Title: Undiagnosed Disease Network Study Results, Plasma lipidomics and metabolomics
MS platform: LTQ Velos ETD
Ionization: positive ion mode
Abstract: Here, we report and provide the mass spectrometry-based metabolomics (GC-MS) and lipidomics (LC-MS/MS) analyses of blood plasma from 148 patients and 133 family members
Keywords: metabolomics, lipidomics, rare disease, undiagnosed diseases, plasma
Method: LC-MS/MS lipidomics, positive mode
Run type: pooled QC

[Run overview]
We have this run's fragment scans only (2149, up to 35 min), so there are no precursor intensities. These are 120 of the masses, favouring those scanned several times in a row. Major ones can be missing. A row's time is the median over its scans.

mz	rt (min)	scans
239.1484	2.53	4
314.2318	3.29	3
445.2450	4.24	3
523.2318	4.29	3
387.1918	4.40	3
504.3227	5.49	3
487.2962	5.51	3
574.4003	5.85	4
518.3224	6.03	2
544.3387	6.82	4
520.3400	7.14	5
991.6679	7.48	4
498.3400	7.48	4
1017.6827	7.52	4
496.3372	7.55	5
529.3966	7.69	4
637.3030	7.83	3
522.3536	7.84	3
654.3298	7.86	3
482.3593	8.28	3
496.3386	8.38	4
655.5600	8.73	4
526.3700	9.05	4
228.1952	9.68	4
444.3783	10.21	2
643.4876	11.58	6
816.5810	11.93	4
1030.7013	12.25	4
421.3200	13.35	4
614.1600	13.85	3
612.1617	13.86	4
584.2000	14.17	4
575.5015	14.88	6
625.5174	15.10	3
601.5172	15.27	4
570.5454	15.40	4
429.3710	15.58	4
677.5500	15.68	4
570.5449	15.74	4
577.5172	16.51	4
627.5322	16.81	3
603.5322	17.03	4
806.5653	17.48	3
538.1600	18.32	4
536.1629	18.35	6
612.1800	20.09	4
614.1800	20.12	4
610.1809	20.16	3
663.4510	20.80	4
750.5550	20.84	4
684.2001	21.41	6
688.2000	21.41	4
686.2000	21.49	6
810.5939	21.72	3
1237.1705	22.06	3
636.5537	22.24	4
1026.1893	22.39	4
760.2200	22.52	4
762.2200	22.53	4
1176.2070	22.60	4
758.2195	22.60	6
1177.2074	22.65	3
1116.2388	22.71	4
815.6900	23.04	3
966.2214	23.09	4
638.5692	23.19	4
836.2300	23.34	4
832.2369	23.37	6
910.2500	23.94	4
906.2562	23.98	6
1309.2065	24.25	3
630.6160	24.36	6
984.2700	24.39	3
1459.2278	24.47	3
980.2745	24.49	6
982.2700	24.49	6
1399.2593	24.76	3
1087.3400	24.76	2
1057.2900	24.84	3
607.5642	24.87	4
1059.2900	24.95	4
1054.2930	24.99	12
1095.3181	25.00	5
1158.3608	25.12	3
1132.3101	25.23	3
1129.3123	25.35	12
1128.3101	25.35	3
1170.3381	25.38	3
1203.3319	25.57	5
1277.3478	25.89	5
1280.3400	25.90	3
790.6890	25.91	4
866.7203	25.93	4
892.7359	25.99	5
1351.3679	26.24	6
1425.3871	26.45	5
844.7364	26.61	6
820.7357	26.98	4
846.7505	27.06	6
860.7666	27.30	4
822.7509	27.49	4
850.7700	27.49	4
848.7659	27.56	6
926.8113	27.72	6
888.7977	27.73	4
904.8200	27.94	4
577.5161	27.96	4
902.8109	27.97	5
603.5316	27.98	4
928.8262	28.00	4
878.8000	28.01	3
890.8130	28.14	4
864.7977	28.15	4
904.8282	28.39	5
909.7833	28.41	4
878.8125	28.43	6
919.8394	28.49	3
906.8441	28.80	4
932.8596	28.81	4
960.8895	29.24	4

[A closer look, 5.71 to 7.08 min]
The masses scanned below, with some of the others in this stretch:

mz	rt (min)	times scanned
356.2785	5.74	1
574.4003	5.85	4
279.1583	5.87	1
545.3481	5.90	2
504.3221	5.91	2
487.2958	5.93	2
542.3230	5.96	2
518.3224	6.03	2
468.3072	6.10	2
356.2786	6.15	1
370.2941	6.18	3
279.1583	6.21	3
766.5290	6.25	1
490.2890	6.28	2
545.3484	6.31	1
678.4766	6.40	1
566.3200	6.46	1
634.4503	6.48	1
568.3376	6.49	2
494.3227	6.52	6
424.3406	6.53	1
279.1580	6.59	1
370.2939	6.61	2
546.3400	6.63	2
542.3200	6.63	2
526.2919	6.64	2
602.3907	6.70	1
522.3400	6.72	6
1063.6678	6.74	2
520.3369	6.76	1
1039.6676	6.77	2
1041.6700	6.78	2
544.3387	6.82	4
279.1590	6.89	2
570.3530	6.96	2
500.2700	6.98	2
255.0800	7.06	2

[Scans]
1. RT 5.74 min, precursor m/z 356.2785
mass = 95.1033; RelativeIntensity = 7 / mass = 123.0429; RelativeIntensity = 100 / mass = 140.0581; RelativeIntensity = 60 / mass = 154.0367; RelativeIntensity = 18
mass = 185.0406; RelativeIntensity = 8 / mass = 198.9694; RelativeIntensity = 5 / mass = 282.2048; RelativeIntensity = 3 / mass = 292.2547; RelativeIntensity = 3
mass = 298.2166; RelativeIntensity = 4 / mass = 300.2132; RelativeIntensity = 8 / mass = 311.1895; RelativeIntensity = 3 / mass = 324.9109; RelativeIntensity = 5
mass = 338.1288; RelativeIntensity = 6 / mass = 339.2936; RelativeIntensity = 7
Ion formula probably C20H38NO4+.
Fragment ions:
- 123.0429: C7H7O2+

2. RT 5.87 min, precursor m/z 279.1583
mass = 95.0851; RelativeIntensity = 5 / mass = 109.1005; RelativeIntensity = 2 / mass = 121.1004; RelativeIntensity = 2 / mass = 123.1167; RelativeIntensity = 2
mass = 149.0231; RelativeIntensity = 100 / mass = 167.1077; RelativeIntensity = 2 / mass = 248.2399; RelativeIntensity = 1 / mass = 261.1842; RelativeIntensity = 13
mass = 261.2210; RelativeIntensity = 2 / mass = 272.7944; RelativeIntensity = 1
[M+H]+ of C16H22O4; a weak lead is Dibutyl phthalate, CCCCOC(=O)c1ccccc1C(=O)OCCCC or something close to it. Class: Benzene and substituted derivatives.
Fragment ions:
- 95.0851: C7H11+
- 149.0231: C8H5O3+

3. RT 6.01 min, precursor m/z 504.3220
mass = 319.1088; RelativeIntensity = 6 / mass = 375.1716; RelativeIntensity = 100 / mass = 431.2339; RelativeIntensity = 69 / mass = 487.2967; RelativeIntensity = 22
Ion formula probably C29H47NO4P+.
Structure candidates for C29H43O4P [M+NH4]+, most likely first:
- CC(C)(C)c1cc2c(c(C(C)(C)C)c1)OP(=O)(O)Oc1c(cc(C(C)(C)C)cc1C(C)(C)C)C2, p=0.47
- other, p=0.53
Fragment ions:
- 319.1088: C17H20O4P+
- 375.1716: C21H28O4P+
- 431.2339: C25H36O4P+ loss of C4H11N
- 487.2967: C29H44O4P+ loss of NH3

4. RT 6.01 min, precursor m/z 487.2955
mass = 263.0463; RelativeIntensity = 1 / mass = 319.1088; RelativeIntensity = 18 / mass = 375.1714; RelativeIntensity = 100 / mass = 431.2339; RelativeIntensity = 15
Tentatively CC(C)(C)c1cc2c(c(C(C)(C)C)c1)OP(=O)(O)Oc1c(cc(C(C)(C)C)cc1C(C)(C)C)C2 (C29H43O4P, [M+H]+). Class: Organic phosphoric acids and derivatives.
Structure candidates for C29H43O4P [M+H]+, most likely first:
- CC(C)(C)c1cc2c(c(C(C)(C)C)c1)OP(=O)(O)Oc1c(cc(C(C)(C)C)cc1C(C)(C)C)C2, p=0.54
- CC(C)(C)c1ccc2c(C(C)(C)C)c1Cc1c(C(C)(C)C)ccc(c1C(C)(C)C)OP(=O)(O)O2, p=0.04
- COP1(=O)Oc2c(cc(C(C)(C)C)cc2C(C)(C)C)-c2cc(C(C)(C)C)cc(C(C)(C)C)c2O1, p=0.04
- CC(C)(C)c1cc2c(c(C(C)(C)C)c1)Cc1c(cc(C(C)(C)C)cc1C(C)(C)C)OP(=O)(O)O2, p=0.04
- other, p=0.34
Fragment ions:
- 319.1088: C17H20O4P+
- 375.1714: C21H28O4P+
- 431.2339: C25H36O4P+ loss of C4H8

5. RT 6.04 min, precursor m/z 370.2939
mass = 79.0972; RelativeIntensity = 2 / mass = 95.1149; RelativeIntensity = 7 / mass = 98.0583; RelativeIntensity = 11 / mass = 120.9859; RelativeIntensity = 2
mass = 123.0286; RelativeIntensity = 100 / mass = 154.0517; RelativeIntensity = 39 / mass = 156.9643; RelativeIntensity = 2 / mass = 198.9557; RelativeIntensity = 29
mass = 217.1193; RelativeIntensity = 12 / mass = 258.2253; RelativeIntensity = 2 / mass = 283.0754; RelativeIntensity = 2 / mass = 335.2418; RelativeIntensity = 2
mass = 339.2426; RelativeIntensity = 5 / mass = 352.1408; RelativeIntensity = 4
Ion formula probably C21H40NO4+. A better scan would help confirm this. Much of the strong signal is not assigned to this ion.

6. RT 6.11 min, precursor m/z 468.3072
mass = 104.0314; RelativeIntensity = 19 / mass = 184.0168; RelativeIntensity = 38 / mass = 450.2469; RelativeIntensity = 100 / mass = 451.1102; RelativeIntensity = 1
Ion formula probably C22H47NO7P+. A better scan would help confirm this. Much of the strong signal is not assigned to this ion.

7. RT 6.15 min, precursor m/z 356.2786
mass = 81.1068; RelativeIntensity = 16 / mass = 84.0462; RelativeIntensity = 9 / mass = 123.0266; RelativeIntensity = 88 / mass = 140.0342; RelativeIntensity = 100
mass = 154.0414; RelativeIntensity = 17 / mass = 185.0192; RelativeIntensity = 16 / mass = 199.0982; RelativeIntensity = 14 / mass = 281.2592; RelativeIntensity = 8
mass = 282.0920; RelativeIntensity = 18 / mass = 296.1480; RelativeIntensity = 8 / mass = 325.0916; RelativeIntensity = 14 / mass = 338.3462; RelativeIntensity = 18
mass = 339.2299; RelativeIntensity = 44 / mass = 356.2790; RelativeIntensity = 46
Ion formula probably C20H38NO4+. A better scan would help confirm this. Much of the strong signal is not assigned to this ion.

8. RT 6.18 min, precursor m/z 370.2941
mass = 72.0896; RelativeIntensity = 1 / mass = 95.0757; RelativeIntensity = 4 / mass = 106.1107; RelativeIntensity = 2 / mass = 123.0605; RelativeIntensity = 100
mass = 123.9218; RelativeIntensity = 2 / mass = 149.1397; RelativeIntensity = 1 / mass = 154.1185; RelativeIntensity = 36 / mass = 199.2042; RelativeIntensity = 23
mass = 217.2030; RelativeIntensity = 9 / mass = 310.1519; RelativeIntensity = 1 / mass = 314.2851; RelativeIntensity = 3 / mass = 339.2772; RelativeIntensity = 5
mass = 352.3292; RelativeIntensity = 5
Ion formula probably C21H40NO4+. A better scan would help confirm this. Much of the strong signal is not assigned to this ion.

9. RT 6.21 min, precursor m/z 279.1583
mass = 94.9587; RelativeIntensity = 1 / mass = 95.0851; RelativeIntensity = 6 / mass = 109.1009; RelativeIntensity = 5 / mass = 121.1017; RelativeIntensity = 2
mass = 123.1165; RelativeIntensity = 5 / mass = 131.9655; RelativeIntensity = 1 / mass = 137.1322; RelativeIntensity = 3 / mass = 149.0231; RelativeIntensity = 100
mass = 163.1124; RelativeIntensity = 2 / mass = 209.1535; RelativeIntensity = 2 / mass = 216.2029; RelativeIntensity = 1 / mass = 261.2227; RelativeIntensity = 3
[M+H]+ of C16H22O4; a weak lead is Dibutyl phthalate, CCCCOC(=O)c1ccccc1C(=O)OCCCC or something close to it. Class: Benzene and substituted derivatives.
Fragment ions:
- 95.0851: C7H11+
- 109.1009: C8H13+
- 123.1165: C9H15+
- 149.0231: C8H5O3+

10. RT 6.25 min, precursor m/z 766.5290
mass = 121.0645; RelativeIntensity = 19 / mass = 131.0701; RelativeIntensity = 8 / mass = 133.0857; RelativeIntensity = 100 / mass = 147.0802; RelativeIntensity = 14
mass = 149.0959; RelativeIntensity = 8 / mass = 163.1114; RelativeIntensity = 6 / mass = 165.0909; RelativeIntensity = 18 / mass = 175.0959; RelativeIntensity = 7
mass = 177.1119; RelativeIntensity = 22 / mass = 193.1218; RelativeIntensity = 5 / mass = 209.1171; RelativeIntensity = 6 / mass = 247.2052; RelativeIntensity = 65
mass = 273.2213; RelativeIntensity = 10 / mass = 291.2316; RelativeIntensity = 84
[M+NH4]+ of C39H72O13; a weak lead is CCCCCCCCCc1ccc(OCCOCCOCCOCCOCCOCCOCCOCCOCCOCCOCCOCCO)cc1 or something close to it. Class: Phenol ethers.
Structure candidates for C39H72O13 [M+NH4]+, most likely first:
- CCCCCCCCCc1ccc(OCCOCCOCCOCCOCCOCCOCCOCCOCCOCCOCCOCCO)cc1, p=0.36
- CCC(C)CCC(CC)c1ccc(OCCOCCOCCOCCOCCOCCOCCOCCOCCOCCOCCOCCO)cc1, p=0.04
- CCCCCCC(C)(C)c1ccc(OCCOCCOCCOCCOCCOCCOCCOCCOCCOCCOCCOCCO)cc1, p=0.03
- other, p=0.57
Fragment ions:
- 121.0645: C8H9O+
- 131.0701: C6H11O3+
- 133.0857: C6H13O3+
- 147.0802: C10H11O+
- 149.0959: C10H13O+
- 163.1114: C11H15O+
- 165.0909: C10H13O2+
- 175.0959: C8H15O4+
- 177.1119: C8H17O4+
- 193.1218: C12H17O2+
- 209.1171: C12H17O3+
- 247.2052: C17H27O+
- 273.2213: C19H29O+
- 291.2316: C19H31O2+

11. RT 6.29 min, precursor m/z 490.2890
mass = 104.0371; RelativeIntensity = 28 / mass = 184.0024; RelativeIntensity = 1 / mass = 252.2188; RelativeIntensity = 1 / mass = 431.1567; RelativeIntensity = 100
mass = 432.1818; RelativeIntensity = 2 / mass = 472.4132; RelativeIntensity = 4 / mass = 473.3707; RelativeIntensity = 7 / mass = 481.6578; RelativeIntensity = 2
The ion is C22H46NNaO7P+. A better scan would help confirm this. Much of the strong signal is not assigned to this ion.

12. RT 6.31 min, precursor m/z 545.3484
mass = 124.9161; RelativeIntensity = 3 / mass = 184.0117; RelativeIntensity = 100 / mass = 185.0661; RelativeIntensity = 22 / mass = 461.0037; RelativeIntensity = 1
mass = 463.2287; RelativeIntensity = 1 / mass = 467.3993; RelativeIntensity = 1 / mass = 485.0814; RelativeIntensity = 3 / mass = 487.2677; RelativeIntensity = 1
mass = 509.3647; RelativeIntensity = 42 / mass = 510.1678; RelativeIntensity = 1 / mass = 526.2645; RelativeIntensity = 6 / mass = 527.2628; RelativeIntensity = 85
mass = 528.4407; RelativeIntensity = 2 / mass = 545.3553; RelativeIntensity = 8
Ion formula probably C31H50N2O4P+. Another ion of the same compound would help confirm this. Much of the strong signal is not assigned to this ion.

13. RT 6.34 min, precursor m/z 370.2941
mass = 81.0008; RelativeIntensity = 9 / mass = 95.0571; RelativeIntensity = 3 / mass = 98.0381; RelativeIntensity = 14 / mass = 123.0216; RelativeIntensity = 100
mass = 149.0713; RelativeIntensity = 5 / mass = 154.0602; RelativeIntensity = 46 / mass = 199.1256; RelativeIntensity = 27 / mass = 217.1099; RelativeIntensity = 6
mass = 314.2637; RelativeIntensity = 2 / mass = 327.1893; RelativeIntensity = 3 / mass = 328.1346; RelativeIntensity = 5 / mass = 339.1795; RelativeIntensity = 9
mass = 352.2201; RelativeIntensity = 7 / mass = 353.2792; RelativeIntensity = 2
Ion formula probably C21H40NO4+. A better scan would help confirm this.

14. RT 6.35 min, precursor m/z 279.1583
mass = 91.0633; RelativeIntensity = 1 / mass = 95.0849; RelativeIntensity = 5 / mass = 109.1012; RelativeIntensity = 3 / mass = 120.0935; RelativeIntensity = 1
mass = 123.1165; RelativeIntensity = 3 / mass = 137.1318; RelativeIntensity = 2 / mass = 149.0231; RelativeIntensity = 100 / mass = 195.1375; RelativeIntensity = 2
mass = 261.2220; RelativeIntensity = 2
[M+H]+ of C16H22O4; a weak lead is Dibutyl phthalate, CCCCOC(=O)c1ccccc1C(=O)OCCCC or something close to it. Class: Benzene and substituted derivatives.
Fragment ions:
- 95.0849: C7H11+
- 149.0231: C8H5O3+

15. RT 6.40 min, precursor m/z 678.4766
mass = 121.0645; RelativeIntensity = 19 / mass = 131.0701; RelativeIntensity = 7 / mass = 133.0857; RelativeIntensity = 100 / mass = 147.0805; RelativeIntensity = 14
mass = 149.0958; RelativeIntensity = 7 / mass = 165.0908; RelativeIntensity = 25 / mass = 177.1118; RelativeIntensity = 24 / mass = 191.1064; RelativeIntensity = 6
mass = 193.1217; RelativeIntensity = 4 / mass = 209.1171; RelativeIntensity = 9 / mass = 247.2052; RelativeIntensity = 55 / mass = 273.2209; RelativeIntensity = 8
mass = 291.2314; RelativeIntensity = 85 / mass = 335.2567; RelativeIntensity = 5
[M+NH4]+ of C35H64O11; a weak lead is CCCCCCCCCc1ccc(OCCOCCOCCOCCOCCOCCOCCOCCOCCOCCO)cc1 or something close to it. Class: Phenol ethers.
Structure candidates for C35H64O11 [M+NH4]+, most likely first:
- CCCCCCCCCc1ccc(OCCOCCOCCOCCOCCOCCOCCOCCOCCOCCO)cc1, p=0.34
- CC(C)CC(C)CC(C)c1ccc(OCCOCCOCCOCCOCCOCCOCCOCCOCCOCCO)cc1, p=0.06
- CCC(C)CCC(CC)c1ccc(OCCOCCOCCOCCOCCOCCOCCOCCOCCOCCO)cc1, p=0.06
- CCCCCCC(C)(C)c1ccc(OCCOCCOCCOCCOCCOCCOCCOCCOCCOCCO)cc1, p=0.04
- CC(C)CCCCCCc1ccc(OCCOCCOCCOCCOCCOCCOCCOCCOCCOCCO)cc1, p=0.03
- other, p=0.47
Fragment ions:
- 121.0645: C8H9O+
- 131.0701: C6H11O3+
- 133.0857: C6H13O3+
- 147.0805: C10H11O+
- 149.0958: C10H13O+
- 165.0908: C10H13O2+
- 177.1118: C8H17O4+
- 191.1064: C12H15O2+
- 193.1217: C12H17O2+
- 209.1171: C12H17O3+
- 247.2052: C17H27O+
- 273.2209: C19H29O+
- 291.2314: C19H31O2+
- 335.2567: C21H35O3+

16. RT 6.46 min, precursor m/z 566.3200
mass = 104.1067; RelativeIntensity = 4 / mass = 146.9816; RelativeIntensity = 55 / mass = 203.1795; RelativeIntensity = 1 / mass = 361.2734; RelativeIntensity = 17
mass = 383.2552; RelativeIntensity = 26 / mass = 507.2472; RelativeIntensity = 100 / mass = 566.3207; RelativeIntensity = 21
Likely the lipid LPC 20:4 (C28H50NO7P, [M+Na]+).
Fragment ions:
- 146.9816: C2H5NaO4P+
- 361.2734: C23H37O3+
- 507.2472: C25H41NaO7P+ loss of C3H9N
- 566.3207: C28H50NNaO7P+ (precursor)

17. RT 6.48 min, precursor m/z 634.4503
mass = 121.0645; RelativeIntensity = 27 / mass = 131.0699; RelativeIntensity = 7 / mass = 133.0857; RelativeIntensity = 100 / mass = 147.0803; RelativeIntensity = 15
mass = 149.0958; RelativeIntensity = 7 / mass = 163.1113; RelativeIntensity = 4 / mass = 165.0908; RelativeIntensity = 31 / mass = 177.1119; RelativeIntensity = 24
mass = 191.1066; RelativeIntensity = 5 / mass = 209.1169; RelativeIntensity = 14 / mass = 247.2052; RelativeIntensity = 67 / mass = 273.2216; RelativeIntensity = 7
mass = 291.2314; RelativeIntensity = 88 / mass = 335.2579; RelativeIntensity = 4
Tentatively Nonoxynol-9, CCCCCCCCCc1ccc(OCCOCCOCCOCCOCCOCCOCCOCCOCCO)cc1 (C33H60O10, [M+NH4]+). Class: Phenol ethers.
Structure candidates for C33H60O10 [M+NH4]+, most likely first:
- Nonoxynol-9, CCCCCCCCCc1ccc(OCCOCCOCCOCCOCCOCCOCCOCCOCCO)cc1, p=0.52
- CCC(C)CCC(CC)c1ccc(OCCOCCOCCOCCOCCOCCOCCOCCOCCO)cc1, p=0.07
- CCC(C)CC(C)(CC)c1ccc(OCCOCCOCCOCCOCCOCCOCCOCCOCCO)cc1, p=0.06
- CCCCCCC(C)(C)c1ccc(OCCOCCOCCOCCOCCOCCOCCOCCOCCO)cc1, p=0.05
- other, p=0.30
Fragment ions:
- 121.0645: C8H9O+
- 131.0699: C6H11O3+
- 133.0857: C6H13O3+
- 147.0803: C10H11O+
- 149.0958: C10H13O+
- 163.1113: C11H15O+
- 165.0908: C10H13O2+
- 177.1119: C8H17O4+
- 191.1066: C12H15O2+
- 209.1169: C12H17O3+
- 247.2052: C17H27O+
- 273.2216: C19H29O+
- 291.2314: C19H31O2+
- 335.2579: C21H35O3+

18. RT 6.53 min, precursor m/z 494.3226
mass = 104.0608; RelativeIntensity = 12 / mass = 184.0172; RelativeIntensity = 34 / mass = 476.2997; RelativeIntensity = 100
Ion formula probably C24H49NO7P+. A better scan would help confirm this. Much of the strong signal is not assigned to this ion.

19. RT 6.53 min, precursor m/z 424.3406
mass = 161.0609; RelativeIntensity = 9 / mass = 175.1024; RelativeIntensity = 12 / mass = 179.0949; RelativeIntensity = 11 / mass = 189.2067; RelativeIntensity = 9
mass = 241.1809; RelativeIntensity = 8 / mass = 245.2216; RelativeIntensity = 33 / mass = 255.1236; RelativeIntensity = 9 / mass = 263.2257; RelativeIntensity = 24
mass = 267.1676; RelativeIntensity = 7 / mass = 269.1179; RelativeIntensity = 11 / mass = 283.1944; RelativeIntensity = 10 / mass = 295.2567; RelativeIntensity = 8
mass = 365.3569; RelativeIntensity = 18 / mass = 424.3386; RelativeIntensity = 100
Ion formula probably C25H46NO4+. A better scan would help confirm this.

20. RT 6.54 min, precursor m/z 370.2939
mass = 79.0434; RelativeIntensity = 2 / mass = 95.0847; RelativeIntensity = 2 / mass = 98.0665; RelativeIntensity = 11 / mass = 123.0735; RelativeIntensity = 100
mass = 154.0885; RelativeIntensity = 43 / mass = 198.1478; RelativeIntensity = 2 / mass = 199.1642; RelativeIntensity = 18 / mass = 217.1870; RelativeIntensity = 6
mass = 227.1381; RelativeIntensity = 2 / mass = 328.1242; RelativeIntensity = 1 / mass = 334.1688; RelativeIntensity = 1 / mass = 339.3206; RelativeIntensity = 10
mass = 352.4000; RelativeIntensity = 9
Ion formula probably C21H40NO4+. A better scan would help confirm this. Much of the strong signal is not assigned to this ion.

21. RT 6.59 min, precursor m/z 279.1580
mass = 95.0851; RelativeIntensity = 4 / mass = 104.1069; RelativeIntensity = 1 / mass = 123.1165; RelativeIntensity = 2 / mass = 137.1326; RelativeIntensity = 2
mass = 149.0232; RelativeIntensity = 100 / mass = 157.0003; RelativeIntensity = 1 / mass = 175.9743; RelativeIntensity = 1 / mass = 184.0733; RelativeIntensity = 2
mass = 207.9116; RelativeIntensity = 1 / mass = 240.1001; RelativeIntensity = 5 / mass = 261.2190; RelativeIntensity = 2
[M+H]+ of C16H22O4; a weak lead is Dibutyl phthalate, CCCCOC(=O)c1ccccc1C(=O)OCCCC or something close to it. Class: Benzene and substituted derivatives.
Fragment ions:
- 95.0851: C7H11+
- 149.0232: C8H5O3+

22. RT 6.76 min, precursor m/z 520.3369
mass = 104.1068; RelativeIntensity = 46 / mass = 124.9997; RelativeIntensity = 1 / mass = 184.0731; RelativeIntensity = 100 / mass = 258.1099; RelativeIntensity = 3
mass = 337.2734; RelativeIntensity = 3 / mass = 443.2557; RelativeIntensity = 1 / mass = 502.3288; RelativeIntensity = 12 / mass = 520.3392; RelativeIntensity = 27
Lipid: LPC 18:2 (C26H50NO7P, [M+H]+). The chain is known only by its carbons and double bonds.
Fragment ions:
- 104.1068: C5H14NO+
- 184.0731: C5H15NO4P+
- 502.3288: C26H49NO6P+ loss of H2O
- 520.3392: C26H51NO7P+ (precursor)

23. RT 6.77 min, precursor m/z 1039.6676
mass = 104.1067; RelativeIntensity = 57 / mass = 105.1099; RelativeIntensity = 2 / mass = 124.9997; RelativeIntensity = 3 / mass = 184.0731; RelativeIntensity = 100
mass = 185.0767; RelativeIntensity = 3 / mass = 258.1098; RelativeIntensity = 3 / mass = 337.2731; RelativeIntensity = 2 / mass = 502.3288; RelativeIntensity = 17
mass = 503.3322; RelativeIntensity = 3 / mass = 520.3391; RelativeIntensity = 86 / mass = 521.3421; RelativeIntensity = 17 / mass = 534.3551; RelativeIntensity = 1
Elutes with scan 22, and together they fit one molecule, C26H50NO7P, as [M+H]+ there and [2M+H]+ here. That would make the ion C52H101N2O14P2+.
Fragment ions:
- 104.1067: C5H14NO+
- 184.0731: C5H15NO4P+

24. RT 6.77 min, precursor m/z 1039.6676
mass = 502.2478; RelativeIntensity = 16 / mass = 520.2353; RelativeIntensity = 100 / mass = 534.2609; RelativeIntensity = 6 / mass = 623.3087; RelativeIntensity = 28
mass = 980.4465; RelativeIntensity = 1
Elutes with scan 22, and together they fit one molecule, C26H50NO7P, as [M+H]+ there and [2M+H]+ here. The ion is then C52H101N2O14P2+.

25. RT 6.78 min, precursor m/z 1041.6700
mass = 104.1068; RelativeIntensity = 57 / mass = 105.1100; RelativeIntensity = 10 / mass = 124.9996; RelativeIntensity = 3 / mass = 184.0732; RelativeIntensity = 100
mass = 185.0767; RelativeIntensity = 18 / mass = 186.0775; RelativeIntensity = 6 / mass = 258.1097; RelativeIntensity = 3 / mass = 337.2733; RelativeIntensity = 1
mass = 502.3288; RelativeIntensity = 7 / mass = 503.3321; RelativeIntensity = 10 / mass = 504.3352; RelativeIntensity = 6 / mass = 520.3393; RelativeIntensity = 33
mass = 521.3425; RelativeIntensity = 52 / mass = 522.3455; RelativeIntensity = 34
Ion formula probably C52H101N2O14P2+. The selected precursor is its M+2 isotope peak.

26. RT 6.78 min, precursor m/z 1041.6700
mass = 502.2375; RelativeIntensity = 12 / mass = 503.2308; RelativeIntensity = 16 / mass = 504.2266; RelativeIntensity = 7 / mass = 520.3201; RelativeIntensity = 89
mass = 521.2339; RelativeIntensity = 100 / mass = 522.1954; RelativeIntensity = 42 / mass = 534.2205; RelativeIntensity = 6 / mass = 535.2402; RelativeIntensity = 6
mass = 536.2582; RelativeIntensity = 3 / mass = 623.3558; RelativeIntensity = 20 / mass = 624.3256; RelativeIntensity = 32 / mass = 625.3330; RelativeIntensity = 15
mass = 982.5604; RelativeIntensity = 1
Ion formula probably C52H101N2O14P2+. The selected precursor is its M+2 isotope peak.

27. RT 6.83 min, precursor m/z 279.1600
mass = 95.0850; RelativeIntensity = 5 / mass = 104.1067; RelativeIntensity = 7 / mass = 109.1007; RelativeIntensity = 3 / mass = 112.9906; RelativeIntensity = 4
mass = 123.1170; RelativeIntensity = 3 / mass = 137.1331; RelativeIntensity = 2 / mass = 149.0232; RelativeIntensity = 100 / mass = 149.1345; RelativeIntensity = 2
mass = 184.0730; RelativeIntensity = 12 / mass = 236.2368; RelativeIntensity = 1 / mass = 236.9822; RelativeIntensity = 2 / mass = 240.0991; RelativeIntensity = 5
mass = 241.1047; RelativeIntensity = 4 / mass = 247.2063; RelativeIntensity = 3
Ion C16H23O4+, likely [M+H]+ of C16H22O4; structure open. Class: Benzene and substituted derivatives.
Fragment ions:
- 95.0850: C7H11+
- 149.0232: C8H5O3+

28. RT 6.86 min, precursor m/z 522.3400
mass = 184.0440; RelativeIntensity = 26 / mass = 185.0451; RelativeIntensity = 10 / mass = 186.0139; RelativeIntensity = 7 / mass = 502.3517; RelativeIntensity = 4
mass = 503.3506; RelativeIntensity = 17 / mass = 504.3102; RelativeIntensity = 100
Ranked ion formulas (unconfirmed): C29H48NO7+, score 0.20. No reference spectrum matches.

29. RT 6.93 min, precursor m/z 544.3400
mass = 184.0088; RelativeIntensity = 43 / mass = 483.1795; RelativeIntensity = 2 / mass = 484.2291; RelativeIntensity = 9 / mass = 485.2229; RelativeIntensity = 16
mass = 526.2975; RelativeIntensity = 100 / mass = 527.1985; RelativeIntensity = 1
The ion is C28H51NO7P+. A better scan would help confirm this. Much of the strong signal is not assigned to this ion.

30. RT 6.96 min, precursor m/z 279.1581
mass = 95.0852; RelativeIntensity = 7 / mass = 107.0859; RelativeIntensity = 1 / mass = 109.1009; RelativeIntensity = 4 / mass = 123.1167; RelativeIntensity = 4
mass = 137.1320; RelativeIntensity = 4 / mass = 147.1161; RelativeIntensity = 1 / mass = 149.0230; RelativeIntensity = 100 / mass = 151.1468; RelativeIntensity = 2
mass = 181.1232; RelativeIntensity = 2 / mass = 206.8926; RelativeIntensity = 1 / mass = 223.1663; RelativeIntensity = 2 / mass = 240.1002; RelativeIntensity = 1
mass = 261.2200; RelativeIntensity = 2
[M+H]+ of C16H22O4; a weak lead is Dibutyl phthalate, CCCCOC(=O)c1ccccc1C(=O)OCCCC or something close to it. Class: Benzene and substituted derivatives.
Fragment ions:
- 95.0852: C7H11+
- 109.1009: C8H13+
- 149.0230: C8H5O3+

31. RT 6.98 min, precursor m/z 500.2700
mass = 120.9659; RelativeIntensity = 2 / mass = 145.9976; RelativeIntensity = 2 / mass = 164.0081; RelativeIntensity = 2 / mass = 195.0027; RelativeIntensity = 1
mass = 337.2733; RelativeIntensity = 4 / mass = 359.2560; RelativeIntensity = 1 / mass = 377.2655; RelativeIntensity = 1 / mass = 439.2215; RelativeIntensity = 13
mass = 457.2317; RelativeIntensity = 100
Tentatively the lipid LPE 18:2 (C23H44NO7P, [M+Na]+).
Fragment ions:
- 439.2215: C21H37NaO6P+ loss of C2H7NO
- 457.2317: C21H39NaO7P+ loss of C2H5N

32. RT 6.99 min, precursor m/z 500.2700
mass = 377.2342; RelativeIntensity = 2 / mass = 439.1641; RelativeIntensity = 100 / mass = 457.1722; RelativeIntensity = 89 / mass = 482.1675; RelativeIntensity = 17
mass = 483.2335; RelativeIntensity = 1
The ion is C23H44NNaO7P+. A better scan would help confirm this. Much of the strong signal is not assigned to this ion.

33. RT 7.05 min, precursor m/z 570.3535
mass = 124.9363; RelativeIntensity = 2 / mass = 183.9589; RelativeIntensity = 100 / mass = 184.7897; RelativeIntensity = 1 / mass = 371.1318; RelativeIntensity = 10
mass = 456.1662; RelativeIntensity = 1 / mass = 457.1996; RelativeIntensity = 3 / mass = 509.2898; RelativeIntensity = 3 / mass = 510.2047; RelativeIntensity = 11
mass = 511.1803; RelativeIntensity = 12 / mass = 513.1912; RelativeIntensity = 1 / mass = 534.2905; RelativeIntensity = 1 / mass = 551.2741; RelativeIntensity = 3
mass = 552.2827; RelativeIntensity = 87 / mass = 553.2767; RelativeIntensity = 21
Ion formula probably C30H53NO7P+. A better scan would help confirm this. Much of the strong signal is not assigned to this ion.

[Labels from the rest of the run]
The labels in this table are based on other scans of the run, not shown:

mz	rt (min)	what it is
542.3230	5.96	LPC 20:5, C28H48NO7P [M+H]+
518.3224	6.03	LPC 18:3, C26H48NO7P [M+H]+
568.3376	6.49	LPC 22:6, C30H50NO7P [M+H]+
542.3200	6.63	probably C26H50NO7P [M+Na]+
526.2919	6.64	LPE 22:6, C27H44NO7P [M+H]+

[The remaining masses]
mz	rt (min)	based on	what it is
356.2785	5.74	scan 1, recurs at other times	tentatively C20H38NO4+ (perhaps background, or a peak's tail)
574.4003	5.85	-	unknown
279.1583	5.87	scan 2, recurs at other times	tentatively Dibutyl phthalate or an isomer, C16H22O4 [M+H]+, usually a lab contaminant (perhaps background, or a peak's tail)
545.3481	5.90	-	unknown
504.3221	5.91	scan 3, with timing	probably [M+NH4]+ of the molecule that gives 487.2958 (C29H43O4P), usually a lab contaminant
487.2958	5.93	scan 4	tentatively CC(C)(C)c1cc2c(c(C(C)(C)C)c1)OP(=O)(O)Oc1c(cc(C(C)(C)C)cc1C(C)(C)C)C2, C29H43O4P [M+H]+, usually a lab contaminant
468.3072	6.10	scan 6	tentatively C22H47NO7P+ (the spectrum may be mixed)
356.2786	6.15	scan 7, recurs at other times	tentatively C20H38NO4+ (the spectrum may be mixed) (perhaps background, or a peak's tail)
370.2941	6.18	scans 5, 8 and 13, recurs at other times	tentatively C21H40NO4+ (the spectrum may be mixed) (perhaps background, or a peak's tail)
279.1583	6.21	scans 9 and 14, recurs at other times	tentatively Dibutyl phthalate or an isomer, C16H22O4 [M+H]+, usually a lab contaminant (perhaps background, or a peak's tail)
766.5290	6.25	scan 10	tentatively CCCCCCCCCc1ccc(OCCOCCOCCOCCOCCOCCOCCOCCOCCOCCOCCOCCO)cc1 or an isomer, C39H72O13 [M+NH4]+, usually a lab contaminant
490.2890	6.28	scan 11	probably C22H46NNaO7P+ (the spectrum may be mixed)
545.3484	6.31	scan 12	tentatively C31H50N2O4P+ (the spectrum may be mixed)
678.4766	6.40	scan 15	tentatively CCCCCCCCCc1ccc(OCCOCCOCCOCCOCCOCCOCCOCCOCCOCCO)cc1 or an isomer, C35H64O11 [M+NH4]+, usually a lab contaminant
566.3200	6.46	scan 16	likely LPC 20:4, C28H50NO7P [M+Na]+
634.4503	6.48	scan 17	tentatively Nonoxynol-9, C33H60O10 [M+NH4]+, usually a lab contaminant
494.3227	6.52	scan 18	tentatively C24H49NO7P+ (the spectrum may be mixed)
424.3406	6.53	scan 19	tentatively C25H46NO4+
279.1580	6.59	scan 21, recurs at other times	tentatively Dibutyl phthalate or an isomer, C16H22O4 [M+H]+, usually a lab contaminant (perhaps background, or a peak's tail)
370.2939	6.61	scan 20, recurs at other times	tentatively C21H40NO4+ (the spectrum may be mixed) (perhaps background, or a peak's tail)
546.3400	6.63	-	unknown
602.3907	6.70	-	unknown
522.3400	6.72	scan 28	unknown
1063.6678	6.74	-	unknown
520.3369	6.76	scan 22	LPC 18:2, C26H50NO7P [M+H]+
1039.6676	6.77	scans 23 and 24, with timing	probably [2M+H]+ of the molecule that gives 520.3369 (LPC 18:2)
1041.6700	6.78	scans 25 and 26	perhaps an isotope peak of C52H101N2O14P2+
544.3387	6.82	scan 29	probably C28H51NO7P+ (the spectrum may be mixed)
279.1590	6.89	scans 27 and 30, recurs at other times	tentatively Dibutyl phthalate or an isomer, C16H22O4 [M+H]+, usually a lab contaminant (perhaps background, or a peak's tail)
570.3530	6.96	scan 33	tentatively C30H53NO7P+ (the spectrum may be mixed)
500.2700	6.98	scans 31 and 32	tentatively LPE 18:2, C23H44NO7P [M+Na]+
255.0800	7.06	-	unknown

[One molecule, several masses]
- At 5.93 min, 2 masses probably come from one molecule, tentatively CC(C)(C)c1cc2c(c(C(C)(C)C)c1)OP(=O)(O)Oc1c(cc(C(C)(C)C)cc1C(C)(C)C)C2 (C29H43O4P), usually a lab contaminant: 487.2958 [M+H]+ and 504.3221 [M+NH4]+.
- At 6.76 min, 2 masses probably come from one molecule, LPC 18:2 (C26H50NO7P): 520.3369 [M+H]+ and 1039.6676 [2M+H]+.